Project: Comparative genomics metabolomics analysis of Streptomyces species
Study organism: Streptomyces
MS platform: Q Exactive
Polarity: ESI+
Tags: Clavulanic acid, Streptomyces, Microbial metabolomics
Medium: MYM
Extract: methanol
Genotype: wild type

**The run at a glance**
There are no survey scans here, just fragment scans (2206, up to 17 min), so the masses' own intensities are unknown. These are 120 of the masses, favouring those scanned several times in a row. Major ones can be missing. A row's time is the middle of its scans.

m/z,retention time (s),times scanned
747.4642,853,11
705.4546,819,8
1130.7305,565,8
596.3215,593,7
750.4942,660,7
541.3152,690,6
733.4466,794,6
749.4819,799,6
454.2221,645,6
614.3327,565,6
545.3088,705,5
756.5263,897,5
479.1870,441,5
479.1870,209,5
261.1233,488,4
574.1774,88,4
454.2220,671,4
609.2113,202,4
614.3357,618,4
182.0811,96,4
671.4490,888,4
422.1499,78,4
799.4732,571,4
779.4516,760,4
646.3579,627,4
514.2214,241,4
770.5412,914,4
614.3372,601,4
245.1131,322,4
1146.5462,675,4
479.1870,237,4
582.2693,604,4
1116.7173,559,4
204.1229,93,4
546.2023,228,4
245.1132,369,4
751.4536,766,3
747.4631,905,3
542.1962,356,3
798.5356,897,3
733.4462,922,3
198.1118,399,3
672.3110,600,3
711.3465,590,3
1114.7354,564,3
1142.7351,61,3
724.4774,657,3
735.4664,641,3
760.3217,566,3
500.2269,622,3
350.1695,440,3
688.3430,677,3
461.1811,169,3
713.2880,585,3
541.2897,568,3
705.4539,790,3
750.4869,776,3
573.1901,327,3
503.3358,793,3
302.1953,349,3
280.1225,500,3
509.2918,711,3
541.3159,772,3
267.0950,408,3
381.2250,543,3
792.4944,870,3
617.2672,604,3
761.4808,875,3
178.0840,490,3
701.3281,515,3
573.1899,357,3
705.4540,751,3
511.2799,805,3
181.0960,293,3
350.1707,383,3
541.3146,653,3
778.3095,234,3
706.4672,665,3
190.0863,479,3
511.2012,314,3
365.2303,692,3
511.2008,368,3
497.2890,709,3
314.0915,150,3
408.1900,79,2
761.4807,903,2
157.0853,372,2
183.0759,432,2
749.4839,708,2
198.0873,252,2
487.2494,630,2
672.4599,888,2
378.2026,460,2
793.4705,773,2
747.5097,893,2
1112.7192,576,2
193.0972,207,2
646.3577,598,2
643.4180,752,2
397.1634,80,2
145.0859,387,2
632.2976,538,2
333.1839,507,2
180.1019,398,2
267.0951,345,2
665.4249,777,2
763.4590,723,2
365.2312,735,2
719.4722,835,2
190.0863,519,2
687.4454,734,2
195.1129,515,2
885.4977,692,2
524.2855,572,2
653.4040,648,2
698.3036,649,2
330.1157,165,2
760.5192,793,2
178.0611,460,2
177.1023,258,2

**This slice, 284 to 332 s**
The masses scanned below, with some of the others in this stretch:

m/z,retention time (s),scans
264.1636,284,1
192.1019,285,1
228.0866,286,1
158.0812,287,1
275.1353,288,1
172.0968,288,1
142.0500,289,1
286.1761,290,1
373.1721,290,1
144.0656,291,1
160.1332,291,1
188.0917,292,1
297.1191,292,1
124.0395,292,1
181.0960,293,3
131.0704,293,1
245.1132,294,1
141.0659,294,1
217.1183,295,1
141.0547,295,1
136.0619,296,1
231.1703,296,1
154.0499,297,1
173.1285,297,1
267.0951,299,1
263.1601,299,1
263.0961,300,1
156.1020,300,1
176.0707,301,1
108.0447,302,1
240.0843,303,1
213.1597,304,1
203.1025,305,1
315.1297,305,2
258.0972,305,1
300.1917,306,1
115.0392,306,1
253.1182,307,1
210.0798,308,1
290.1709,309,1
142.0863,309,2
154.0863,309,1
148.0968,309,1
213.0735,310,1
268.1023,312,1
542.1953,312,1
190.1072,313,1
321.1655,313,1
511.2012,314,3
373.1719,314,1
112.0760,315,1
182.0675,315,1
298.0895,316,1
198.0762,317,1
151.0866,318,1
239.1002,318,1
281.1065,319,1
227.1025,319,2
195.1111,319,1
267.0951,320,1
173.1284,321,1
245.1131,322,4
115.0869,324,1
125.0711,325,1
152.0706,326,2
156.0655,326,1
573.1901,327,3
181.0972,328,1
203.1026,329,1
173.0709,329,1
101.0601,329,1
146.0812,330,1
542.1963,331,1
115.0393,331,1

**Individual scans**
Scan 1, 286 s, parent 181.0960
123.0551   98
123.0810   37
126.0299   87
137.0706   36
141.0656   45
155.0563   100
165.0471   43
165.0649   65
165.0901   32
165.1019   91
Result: By mass alone: 141.0656 C6H9N2O2+, 123.0810 C8H11O+, 123.0551 C6H7N2O+.

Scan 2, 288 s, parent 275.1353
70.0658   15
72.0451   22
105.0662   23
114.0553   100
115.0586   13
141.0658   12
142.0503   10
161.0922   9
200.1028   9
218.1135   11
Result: Ion C10H19N4O5+, likely [M+H]+ of C10H18N4O5; structure open. A better scan would help confirm this. Estimated probability 0.72.
Fragment ions:
  218.1135 C8H16N3O4+ (C2H3NO lost)
  200.1028 C8H14N3O3+ (C2H5NO2 lost)
  161.0922 C6H13N2O3+
  142.0503 C6H8NO3+
  141.0658 C6H9N2O2+
  114.0553 C5H8NO2+
  105.0662 C3H9N2O2+
  72.0451 C3H6NO+
  70.0658 C4H8N+

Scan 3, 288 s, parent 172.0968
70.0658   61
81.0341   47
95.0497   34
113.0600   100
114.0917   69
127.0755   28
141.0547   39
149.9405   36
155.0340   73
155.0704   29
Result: The ion is C8H14NO3+. Estimated probability 0.99.
Fragment ions:
  155.0704 C8H11O3+ (NH3 lost)
  141.0547 C7H9O3+ (CH5N lost)
  127.0755 C7H11O2+ (CH3NO lost)
  114.0917 C6H12NO+ (C2H2O2 lost)
  113.0600 C6H9O2+ (C2H5NO lost)
  95.0497 C6H7O+ (C2H7NO2 lost)
  81.0341 C5H5O+ (C3H9NO2 lost)
  70.0658 C4H8N+

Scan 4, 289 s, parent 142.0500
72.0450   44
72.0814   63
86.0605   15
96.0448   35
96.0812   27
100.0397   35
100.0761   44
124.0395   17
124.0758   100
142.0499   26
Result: The ion is C6H8NO3+.

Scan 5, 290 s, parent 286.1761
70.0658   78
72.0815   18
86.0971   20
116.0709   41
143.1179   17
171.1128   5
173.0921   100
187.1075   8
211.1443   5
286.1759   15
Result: [M+H]+ of C13H23N3O4; a weak lead is Ile-Pro-Gly, CCC(C)C(N)C(=O)N1CCCC1C(=O)NCC(=O)O or something close to it. Estimated probability 0.50. Likely class: Carboxylic acids and derivatives.
Fragment ions:
  286.1759 C13H24N3O4+ (precursor)
  211.1443 C11H19N2O2+ (C2H5NO2 lost)
  187.1075 C8H15N2O3+ (C5H9NO lost)
  173.0921 C7H13N2O3+
  171.1128 C8H15N2O2+
  143.1179 C7H15N2O+
  116.0709 C5H10NO2+
  86.0971 C5H12N+
  72.0815 C4H10N+
  70.0658 C4H8N+

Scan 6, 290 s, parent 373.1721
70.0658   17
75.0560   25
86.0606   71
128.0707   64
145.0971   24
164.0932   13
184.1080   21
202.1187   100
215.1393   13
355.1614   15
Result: Ion formula probably C15H25N4O7+. Estimated probability 0.59.
Fragment ions:
  355.1614 C15H23N4O6+ (H2O lost)
  215.1393 C10H19N2O3+
  202.1187 C8H16N3O3+
  184.1080 C8H14N3O2+
  145.0971 C6H13N2O2+
  128.0707 C6H10NO2+
  86.0606 C4H8NO+
  75.0560 C2H7N2O+
  70.0658 C4H8N+

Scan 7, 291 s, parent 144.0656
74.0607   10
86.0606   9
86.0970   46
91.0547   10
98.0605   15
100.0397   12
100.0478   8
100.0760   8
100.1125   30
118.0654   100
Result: Ion formula probably C6H10NO3+. Much of the strong signal is not assigned to this ion.

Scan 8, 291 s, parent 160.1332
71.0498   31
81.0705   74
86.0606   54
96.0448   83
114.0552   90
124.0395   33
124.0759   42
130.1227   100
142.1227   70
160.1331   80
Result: The ion is C8H18NO2+. Estimated probability 1.00.
Fragment ions:
  160.1331 C8H18NO2+ (precursor)
  142.1227 C8H16NO+ (H2O lost)
  130.1227 C7H16NO+ (CH2O lost)
  86.0606 C4H8NO+ (C4H10O lost)
  81.0705 C6H9+
  71.0498 C4H7O+ (C4H11NO lost)

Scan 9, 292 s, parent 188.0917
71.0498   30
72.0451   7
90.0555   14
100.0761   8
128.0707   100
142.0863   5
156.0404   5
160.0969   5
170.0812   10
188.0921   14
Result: Ion C8H14NO4+, likely [M+H]+ of C8H13NO4; structure open. Estimated probability 0.75.
Fragment ions:
  188.0921 C8H14NO4+ (precursor)
  170.0812 C8H12NO3+ (H2O lost)
  160.0969 C7H14NO3+ (CO lost)
  142.0863 C7H12NO2+ (CH2O2 lost)
  128.0707 C6H10NO2+ (C2H4O2 lost)
  100.0761 C5H10NO+ (C3H4O3 lost)
  90.0555 C3H8NO2+ (C5H6O2 lost)
  72.0451 C3H6NO+
  71.0498 C4H7O+

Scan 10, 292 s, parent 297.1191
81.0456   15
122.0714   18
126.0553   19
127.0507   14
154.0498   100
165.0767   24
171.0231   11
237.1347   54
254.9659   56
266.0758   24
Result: Ion formula probably C12H17N4O5+. Another ion of the same compound would help confirm this. Estimated probability 0.67.
Fragment ions:
  165.0767 C7H9N4O+
  154.0498 C7H8NO3+
  127.0507 C5H7N2O2+
  126.0553 C6H8NO2+
  122.0714 C6H8N3+
  81.0456 C4H5N2+

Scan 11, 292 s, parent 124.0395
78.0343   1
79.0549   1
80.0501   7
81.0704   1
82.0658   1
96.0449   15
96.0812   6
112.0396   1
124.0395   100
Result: Ion C6H6NO2+, likely [M+H]+ of C6H5NO2; structure open. Estimated probability 0.77.
Fragment ions:
  124.0395 C6H6NO2+ (precursor)
  96.0449 C5H6NO+ (CO lost)
  80.0501 C5H6N+ (CO2 lost)
  78.0343 C5H4N+ (CH2O2 lost)

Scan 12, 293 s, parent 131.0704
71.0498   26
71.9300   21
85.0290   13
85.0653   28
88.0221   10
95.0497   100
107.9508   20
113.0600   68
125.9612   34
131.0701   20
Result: Ion C6H11O3+, likely [M+H]+ of C6H10O3; structure open. Estimated probability 0.93.
Fragment ions:
  131.0701 C6H11O3+ (precursor)
  113.0600 C6H9O2+ (H2O lost)
  95.0497 C6H7O+ (2 H2O lost)
  85.0653 C5H9O+ (CH2O2 lost)
  85.0290 C4H5O2+ (C2H6O lost)
  71.0498 C4H7O+ (C2H4O2 lost)

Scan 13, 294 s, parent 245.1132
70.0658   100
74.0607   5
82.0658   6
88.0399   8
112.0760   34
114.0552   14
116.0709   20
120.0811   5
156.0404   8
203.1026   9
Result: Ion C10H17N2O5+, likely [M+H]+ of C10H16N2O5; structure open. Estimated probability 0.96. Likely class: Carboxylic acids and derivatives.
Chance of each structure for C10H16N2O5 [M+H]+:
  CC(=O)N1CCCC1C(=O)NC(CO)C(=O)O (in silico): 0.09
  Prolylglutamic acid, O=C(O)CCC(NC(=O)C1CCCN1)C(=O)O: 0.03
  something else: 0.88
Fragment ions:
  203.1026 C8H15N2O4+ (C2H2O lost)
  120.0811 C8H10N+
  116.0709 C5H10NO2+
  114.0552 C5H8NO2+
  112.0760 C6H10NO+
  88.0399 C3H6NO2+
  82.0658 C5H8N+
  74.0607 C3H8NO+
  70.0658 C4H8N+

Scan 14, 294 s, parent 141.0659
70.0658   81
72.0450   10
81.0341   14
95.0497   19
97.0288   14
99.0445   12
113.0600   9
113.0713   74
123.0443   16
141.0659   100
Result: The ion is C6H9N2O2+. Estimated probability 1.00.
Fragment ions:
  141.0659 C6H9N2O2+ (precursor)
  113.0713 C5H9N2O+ (CO lost)
  99.0445 C5H7O2+ (CH2N2 lost)
  97.0288 C5H5O2+ (CH4N2 lost)
  81.0341 C5H5O+ (CH4N2O lost)
  72.0450 C3H6NO+ (C3H3NO lost)
  70.0658 C4H8N+ (C2HNO2 lost)

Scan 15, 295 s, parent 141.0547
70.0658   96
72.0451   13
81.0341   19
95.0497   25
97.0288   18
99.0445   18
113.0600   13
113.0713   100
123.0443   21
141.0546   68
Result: Mass differences fit H2O to 123.0443, C2H2O to 99.0445, CH2O2 to 95.0497, C2H4O2 to 81.0341. By mass alone: 123.0443 C7H7O2+, 113.0600 C6H9O2+, 99.0445 C5H7O2+, 97.0288 C5H5O2+, 95.0497 C6H7O+, 81.0341 C5H5O+.

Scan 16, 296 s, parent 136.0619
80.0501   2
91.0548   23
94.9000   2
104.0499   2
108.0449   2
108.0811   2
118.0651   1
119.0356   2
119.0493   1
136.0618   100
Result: The ion is C5H6N5+.

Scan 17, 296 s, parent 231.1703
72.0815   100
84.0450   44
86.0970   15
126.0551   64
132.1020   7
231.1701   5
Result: Ion C11H23N2O3+, likely [M+H]+ of C11H22N2O3; structure open. Estimated probability 0.99. Likely class: Carboxylic acids and derivatives.
Fragment ions:
  231.1701 C11H23N2O3+ (precursor)
  132.1020 C6H14NO2+ (C5H9NO lost)
  126.0551 C6H8NO2+
  86.0970 C5H12N+
  84.0450 C4H6NO+
  72.0815 C4H10N+

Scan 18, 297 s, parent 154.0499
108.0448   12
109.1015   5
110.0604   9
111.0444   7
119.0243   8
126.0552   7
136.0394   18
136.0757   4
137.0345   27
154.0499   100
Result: Ion C7H8NO3+, likely [M+H]+ of C7H7NO3; structure open. Estimated probability 0.95.
Fragment ions:
  154.0499 C7H8NO3+ (precursor)
  136.0394 C7H6NO2+ (H2O lost)
  126.0552 C6H8NO2+ (CO lost)
  111.0444 C6H7O2+ (HNCO lost)
  110.0604 C6H8NO+ (CO2 lost)
  108.0448 C6H6NO+ (CH2O2 lost)

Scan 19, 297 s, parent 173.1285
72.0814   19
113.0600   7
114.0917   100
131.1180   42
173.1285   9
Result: C8H16N2O2, seen as [M+H]+. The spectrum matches N-(4-acetamidobutyl)acetamide, CC(=O)NCCCCNC(C)=O (MSI level 2). Class: Organic acids and derivatives / Carboxylic acids and derivatives.
Fragment ions:
  173.1285 C8H17N2O2+ (precursor)
  131.1180 C6H15N2O+ (C2H2O lost)
  114.0917 C6H12NO+ (C2H5NO lost)
  72.0814 C4H10N+

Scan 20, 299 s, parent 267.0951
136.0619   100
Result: Comes out with scan 13, and the two masses fit one molecule, C10H16N2O5, as [M+H]+ there and [M+Na]+ here. That would make the ion C10H16N2NaO5+.

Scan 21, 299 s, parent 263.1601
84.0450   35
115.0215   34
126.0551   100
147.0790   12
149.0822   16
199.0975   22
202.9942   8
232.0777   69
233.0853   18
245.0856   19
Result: Ion formula probably C11H23N2O5+. Another ion of the same compound would help confirm this.

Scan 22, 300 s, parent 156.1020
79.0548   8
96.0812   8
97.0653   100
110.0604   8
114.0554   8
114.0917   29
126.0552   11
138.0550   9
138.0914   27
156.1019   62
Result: The ion is C8H14NO2+. Estimated probability 1.00.
Fragment ions:
  156.1019 C8H14NO2+ (precursor)
  138.0914 C8H12NO+ (H2O lost)
  126.0552 C6H8NO2+ (C2H6 lost)
  114.0917 C6H12NO+ (C2H2O lost)
  114.0554 C5H8NO2+ (C3H6 lost)
  110.0604 C6H8NO+ (C2H6O lost)
  97.0653 C6H9O+ (C2H5NO lost)
  96.0812 C6H10N+ (C2H4O2 lost)
  79.0548 C6H7+ (C2H7NO2 lost)

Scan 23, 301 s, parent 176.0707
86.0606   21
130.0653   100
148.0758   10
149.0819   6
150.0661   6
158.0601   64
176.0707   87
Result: Ion C10H10NO2+, likely [M+H]+ of C10H9NO2; structure open. Estimated probability 0.93.
Fragment ions:
  176.0707 C10H10NO2+ (precursor)
  158.0601 C10H8NO+ (H2O lost)
  148.0758 C9H10NO+ (CO lost)
  130.0653 C9H8N+ (CH2O2 lost)

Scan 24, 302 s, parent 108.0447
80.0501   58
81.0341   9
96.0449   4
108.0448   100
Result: The ion is C6H6NO+. Estimated probability 1.00.
Fragment ions:
  108.0448 C6H6NO+ (precursor)
  81.0341 C5H5O+ (HCN lost)
  80.0501 C5H6N+ (CO lost)

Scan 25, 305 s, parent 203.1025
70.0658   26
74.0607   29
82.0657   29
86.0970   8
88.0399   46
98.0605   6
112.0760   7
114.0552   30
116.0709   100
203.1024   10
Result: The ion is C8H15N2O4+. Estimated probability 0.98.
Fragment ions:
  203.1024 C8H15N2O4+ (precursor)
  116.0709 C5H10NO2+ (C3H5NO2 lost)
  114.0552 C5H8NO2+ (C3H7NO2 lost)
  112.0760 C6H10NO+ (C2H5NO3 lost)
  98.0605 C5H8NO+
  88.0399 C3H6NO2+
  86.0970 C5H12N+
  82.0657 C5H8N+
  74.0607 C3H8NO+
  70.0658 C4H8N+

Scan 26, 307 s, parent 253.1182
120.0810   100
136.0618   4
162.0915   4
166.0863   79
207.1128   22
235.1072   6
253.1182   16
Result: Formula C12H16N2O4, ion [M+H]+. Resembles Ser-phe (NC(CO)C(=O)NC(Cc1ccccc1)C(=O)O) but not peak for peak; possibly an isomer.
Fragment ions:
  253.1182 C12H17N2O4+ (precursor)
  235.1072 C12H15N2O3+ (H2O lost)
  207.1128 C11H15N2O2+ (CH2O2 lost)
  166.0863 C9H12NO2+ (C3H5NO2 lost)
  162.0915 C10H12NO+ (C2H5NO3 lost)
  120.0810 C8H10N+

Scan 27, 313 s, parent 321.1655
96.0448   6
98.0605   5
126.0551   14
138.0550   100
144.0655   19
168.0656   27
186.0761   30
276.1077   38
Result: The ion is C13H25N2O7+. Estimated probability 1.00. Likely class: Organooxygen compounds.
Fragment ions:
  276.1077 C11H18NO7+ (C2H7N lost)
  186.0761 C8H12NO4+
  168.0656 C8H10NO3+
  144.0655 C6H10NO3+
  138.0550 C7H8NO2+
  126.0551 C6H8NO2+
  98.0605 C5H8NO+
  96.0448 C5H6NO+

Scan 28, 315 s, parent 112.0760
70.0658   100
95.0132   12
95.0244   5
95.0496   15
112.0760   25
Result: The ion is C6H10NO+. Estimated probability 0.98.
Fragment ions:
  112.0760 C6H10NO+ (precursor)
  95.0496 C6H7O+ (NH3 lost)
  70.0658 C4H8N+ (C2H2O lost)

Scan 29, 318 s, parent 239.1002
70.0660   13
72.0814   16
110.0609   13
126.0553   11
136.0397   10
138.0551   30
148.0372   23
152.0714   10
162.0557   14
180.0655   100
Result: Tentatively 2,5-Bis(acetylamino)pentanoic acid, CC(=O)NCCCC(NC(C)=O)C(=O)O (C9H16N2O4, [M+Na]+). Estimated probability 0.58.
Chance of each structure for C9H16N2O4 [M+Na]+:
  2,5-Bis(acetylamino)pentanoic acid, CC(=O)NCCCC(NC(C)=O)C(=O)O: 0.58
  something else: 0.42
Fragment ions:
  180.0655 C9H10NO3+
  162.0557 C9H8NO2+
  152.0714 C8H10NO2+
  148.0372 C6H7NNaO2+ (C3H9NO2 lost)
  138.0551 C7H8NO2+
  136.0397 C7H6NO2+
  126.0553 C6H8NO2+
  110.0609 C6H8NO+
  72.0814 C4H10N+
  70.0660 C4H8N+

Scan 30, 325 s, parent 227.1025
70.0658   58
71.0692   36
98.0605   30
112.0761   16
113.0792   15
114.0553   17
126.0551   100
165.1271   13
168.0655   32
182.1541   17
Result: The ion is C10H15N2O4+. Estimated probability 0.99.
Fragment ions:
  168.0655 C8H10NO3+ (C2H5NO lost)
  126.0551 C6H8NO2+
  114.0553 C5H8NO2+
  112.0761 C6H10NO+
  98.0605 C5H8NO+
  70.0658 C4H8N+

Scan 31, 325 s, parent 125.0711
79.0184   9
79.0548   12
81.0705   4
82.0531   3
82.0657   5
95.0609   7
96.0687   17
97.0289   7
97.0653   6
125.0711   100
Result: The ion is C6H9N2O+. Estimated probability 0.95.
Fragment ions:
  125.0711 C6H9N2O+ (precursor)
  95.0609 C5H7N2+ (CH2O lost)
  82.0657 C5H8N+ (HNCO lost)
  79.0184 C5H3O+ (CH6N2 lost)

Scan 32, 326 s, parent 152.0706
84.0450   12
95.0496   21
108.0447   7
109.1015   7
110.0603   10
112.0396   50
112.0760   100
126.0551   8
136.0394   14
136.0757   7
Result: The ion is C8H10NO2+. Estimated probability 0.99.
Fragment ions:
  136.0394 C7H6NO2+ (CH4 lost)
  126.0551 C6H8NO2+ (C2H2 lost)
  112.0396 C5H6NO2+ (C3H4 lost)
  110.0603 C6H8NO+ (C2H2O lost)
  108.0447 C6H6NO+ (C2H4O lost)
  95.0496 C6H7O+ (C2H3NO lost)
  84.0450 C4H6NO+ (C4H4O lost)

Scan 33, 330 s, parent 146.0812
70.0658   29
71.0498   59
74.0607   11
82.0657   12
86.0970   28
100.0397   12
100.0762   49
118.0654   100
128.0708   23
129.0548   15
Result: Ion C6H12NO3+, likely [M+H]+ of C6H11NO3; structure open. Estimated probability 0.80.
Fragment ions:
  129.0548 C6H9O3+ (NH3 lost)
  128.0708 C6H10NO2+ (H2O lost)
  100.0762 C5H10NO+ (CH2O2 lost)
  100.0397 C4H6NO2+ (C2H6O lost)
  82.0657 C5H8N+ (CH2O2 + H2O lost)
  74.0607 C3H8NO+ (C3H4O2 lost)
  71.0498 C4H7O+ (C2H5NO2 lost)
  70.0658 C4H8N+ (C2H4O3 lost)

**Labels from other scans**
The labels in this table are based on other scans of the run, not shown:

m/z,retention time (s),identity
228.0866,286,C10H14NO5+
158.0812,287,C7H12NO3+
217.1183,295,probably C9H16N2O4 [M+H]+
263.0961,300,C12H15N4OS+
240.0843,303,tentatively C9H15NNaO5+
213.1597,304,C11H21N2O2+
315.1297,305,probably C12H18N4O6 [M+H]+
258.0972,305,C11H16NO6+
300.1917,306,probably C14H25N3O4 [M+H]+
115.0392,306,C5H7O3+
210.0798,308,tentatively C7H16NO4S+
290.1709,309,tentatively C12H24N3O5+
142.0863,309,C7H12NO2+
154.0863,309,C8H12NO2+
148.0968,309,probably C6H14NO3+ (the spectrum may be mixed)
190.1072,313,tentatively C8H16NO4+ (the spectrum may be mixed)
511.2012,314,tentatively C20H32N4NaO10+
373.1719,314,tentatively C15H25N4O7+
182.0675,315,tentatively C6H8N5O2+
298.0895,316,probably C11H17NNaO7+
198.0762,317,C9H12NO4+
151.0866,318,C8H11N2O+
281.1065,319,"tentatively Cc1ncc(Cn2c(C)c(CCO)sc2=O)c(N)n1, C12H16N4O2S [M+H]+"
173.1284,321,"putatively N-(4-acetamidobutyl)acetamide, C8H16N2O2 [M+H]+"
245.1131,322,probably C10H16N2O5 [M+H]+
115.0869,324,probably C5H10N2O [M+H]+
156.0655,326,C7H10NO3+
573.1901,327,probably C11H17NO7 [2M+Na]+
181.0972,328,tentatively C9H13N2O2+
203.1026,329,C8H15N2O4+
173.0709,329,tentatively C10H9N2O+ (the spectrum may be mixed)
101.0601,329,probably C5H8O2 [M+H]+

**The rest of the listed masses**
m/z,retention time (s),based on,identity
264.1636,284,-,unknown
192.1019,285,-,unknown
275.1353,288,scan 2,probably C10H18N4O5 [M+H]+
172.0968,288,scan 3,C8H14NO3+
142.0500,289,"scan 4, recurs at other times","probably C6H8NO3+ (perhaps background, or a peak's tail)"
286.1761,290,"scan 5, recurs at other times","tentatively Ile-Pro-Gly or an isomer, C13H23N3O4 [M+H]+ (perhaps background, or a peak's tail)"
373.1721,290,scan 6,tentatively C15H25N4O7+
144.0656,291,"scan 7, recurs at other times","tentatively C6H10NO3+ (the spectrum may be mixed) (perhaps background, or a peak's tail)"
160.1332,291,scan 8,C8H18NO2+
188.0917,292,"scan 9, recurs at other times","probably C8H13NO4 [M+H]+ (perhaps background, or a peak's tail)"
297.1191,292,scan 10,tentatively C12H17N4O5+
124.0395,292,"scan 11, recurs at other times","probably C6H5NO2 [M+H]+ (perhaps background, or a peak's tail)"
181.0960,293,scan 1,unknown
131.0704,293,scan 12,probably C6H10O3 [M+H]+
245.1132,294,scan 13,probably C10H16N2O5 [M+H]+
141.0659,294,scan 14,C6H9N2O2+
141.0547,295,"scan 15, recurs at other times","unknown (perhaps background, or a peak's tail)"
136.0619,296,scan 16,probably C5H6N5+
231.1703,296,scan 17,probably C11H22N2O3 [M+H]+
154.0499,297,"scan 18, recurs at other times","probably C7H7NO3 [M+H]+ (perhaps background, or a peak's tail)"
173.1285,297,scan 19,"putatively N-(4-acetamidobutyl)acetamide, C8H16N2O2 [M+H]+"
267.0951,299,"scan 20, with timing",probably [M+Na]+ of the molecule that gives 245.1132 (C10H16N2O5)
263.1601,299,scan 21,tentatively C11H23N2O5+
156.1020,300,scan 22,C8H14NO2+
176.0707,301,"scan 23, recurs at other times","probably C10H9NO2 [M+H]+ (perhaps background, or a peak's tail)"
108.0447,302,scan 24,C6H6NO+
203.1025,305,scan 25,C8H15N2O4+
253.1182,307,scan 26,"tentatively Ser-phe or an isomer, C12H16N2O4 [M+H]+"
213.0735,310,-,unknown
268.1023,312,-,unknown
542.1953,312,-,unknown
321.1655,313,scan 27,C13H25N2O7+
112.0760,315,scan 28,C6H10NO+
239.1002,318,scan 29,"tentatively 2,5-Bis(acetylamino)pentanoic acid, C9H16N2O4 [M+Na]+"
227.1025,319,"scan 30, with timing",probably [M+H-H2O]+ of the molecule that gives 245.1131 (C10H16N2O5)
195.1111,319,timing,probably [M+Na]+ of the molecule that gives 173.1284 (putatively N-(4-acetamidobutyl)acetamide)
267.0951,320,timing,probably [M+Na]+ of the molecule that gives 245.1131 (C10H16N2O5)
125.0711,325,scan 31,C6H9N2O+
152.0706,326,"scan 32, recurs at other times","C8H10NO2+ (perhaps background, or a peak's tail)"
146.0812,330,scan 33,probably C6H11NO3 [M+H]+
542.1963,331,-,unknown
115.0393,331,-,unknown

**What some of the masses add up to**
- At 294 s, 2 masses probably come from one molecule, C10H16N2O5: 245.1132 [M+H]+ and 267.0951 [M+Na]+.
- At 321 s, 2 masses probably come from one molecule, putatively N-(4-acetamidobutyl)acetamide (C8H16N2O2): 173.1284 [M+H]+ and 195.1111 [M+Na]+.
- At 322 s, 3 masses probably come from one molecule, C10H16N2O5: 245.1131 [M+H]+, 267.0951 [M+Na]+ and 227.1025 [M+H-H2O]+.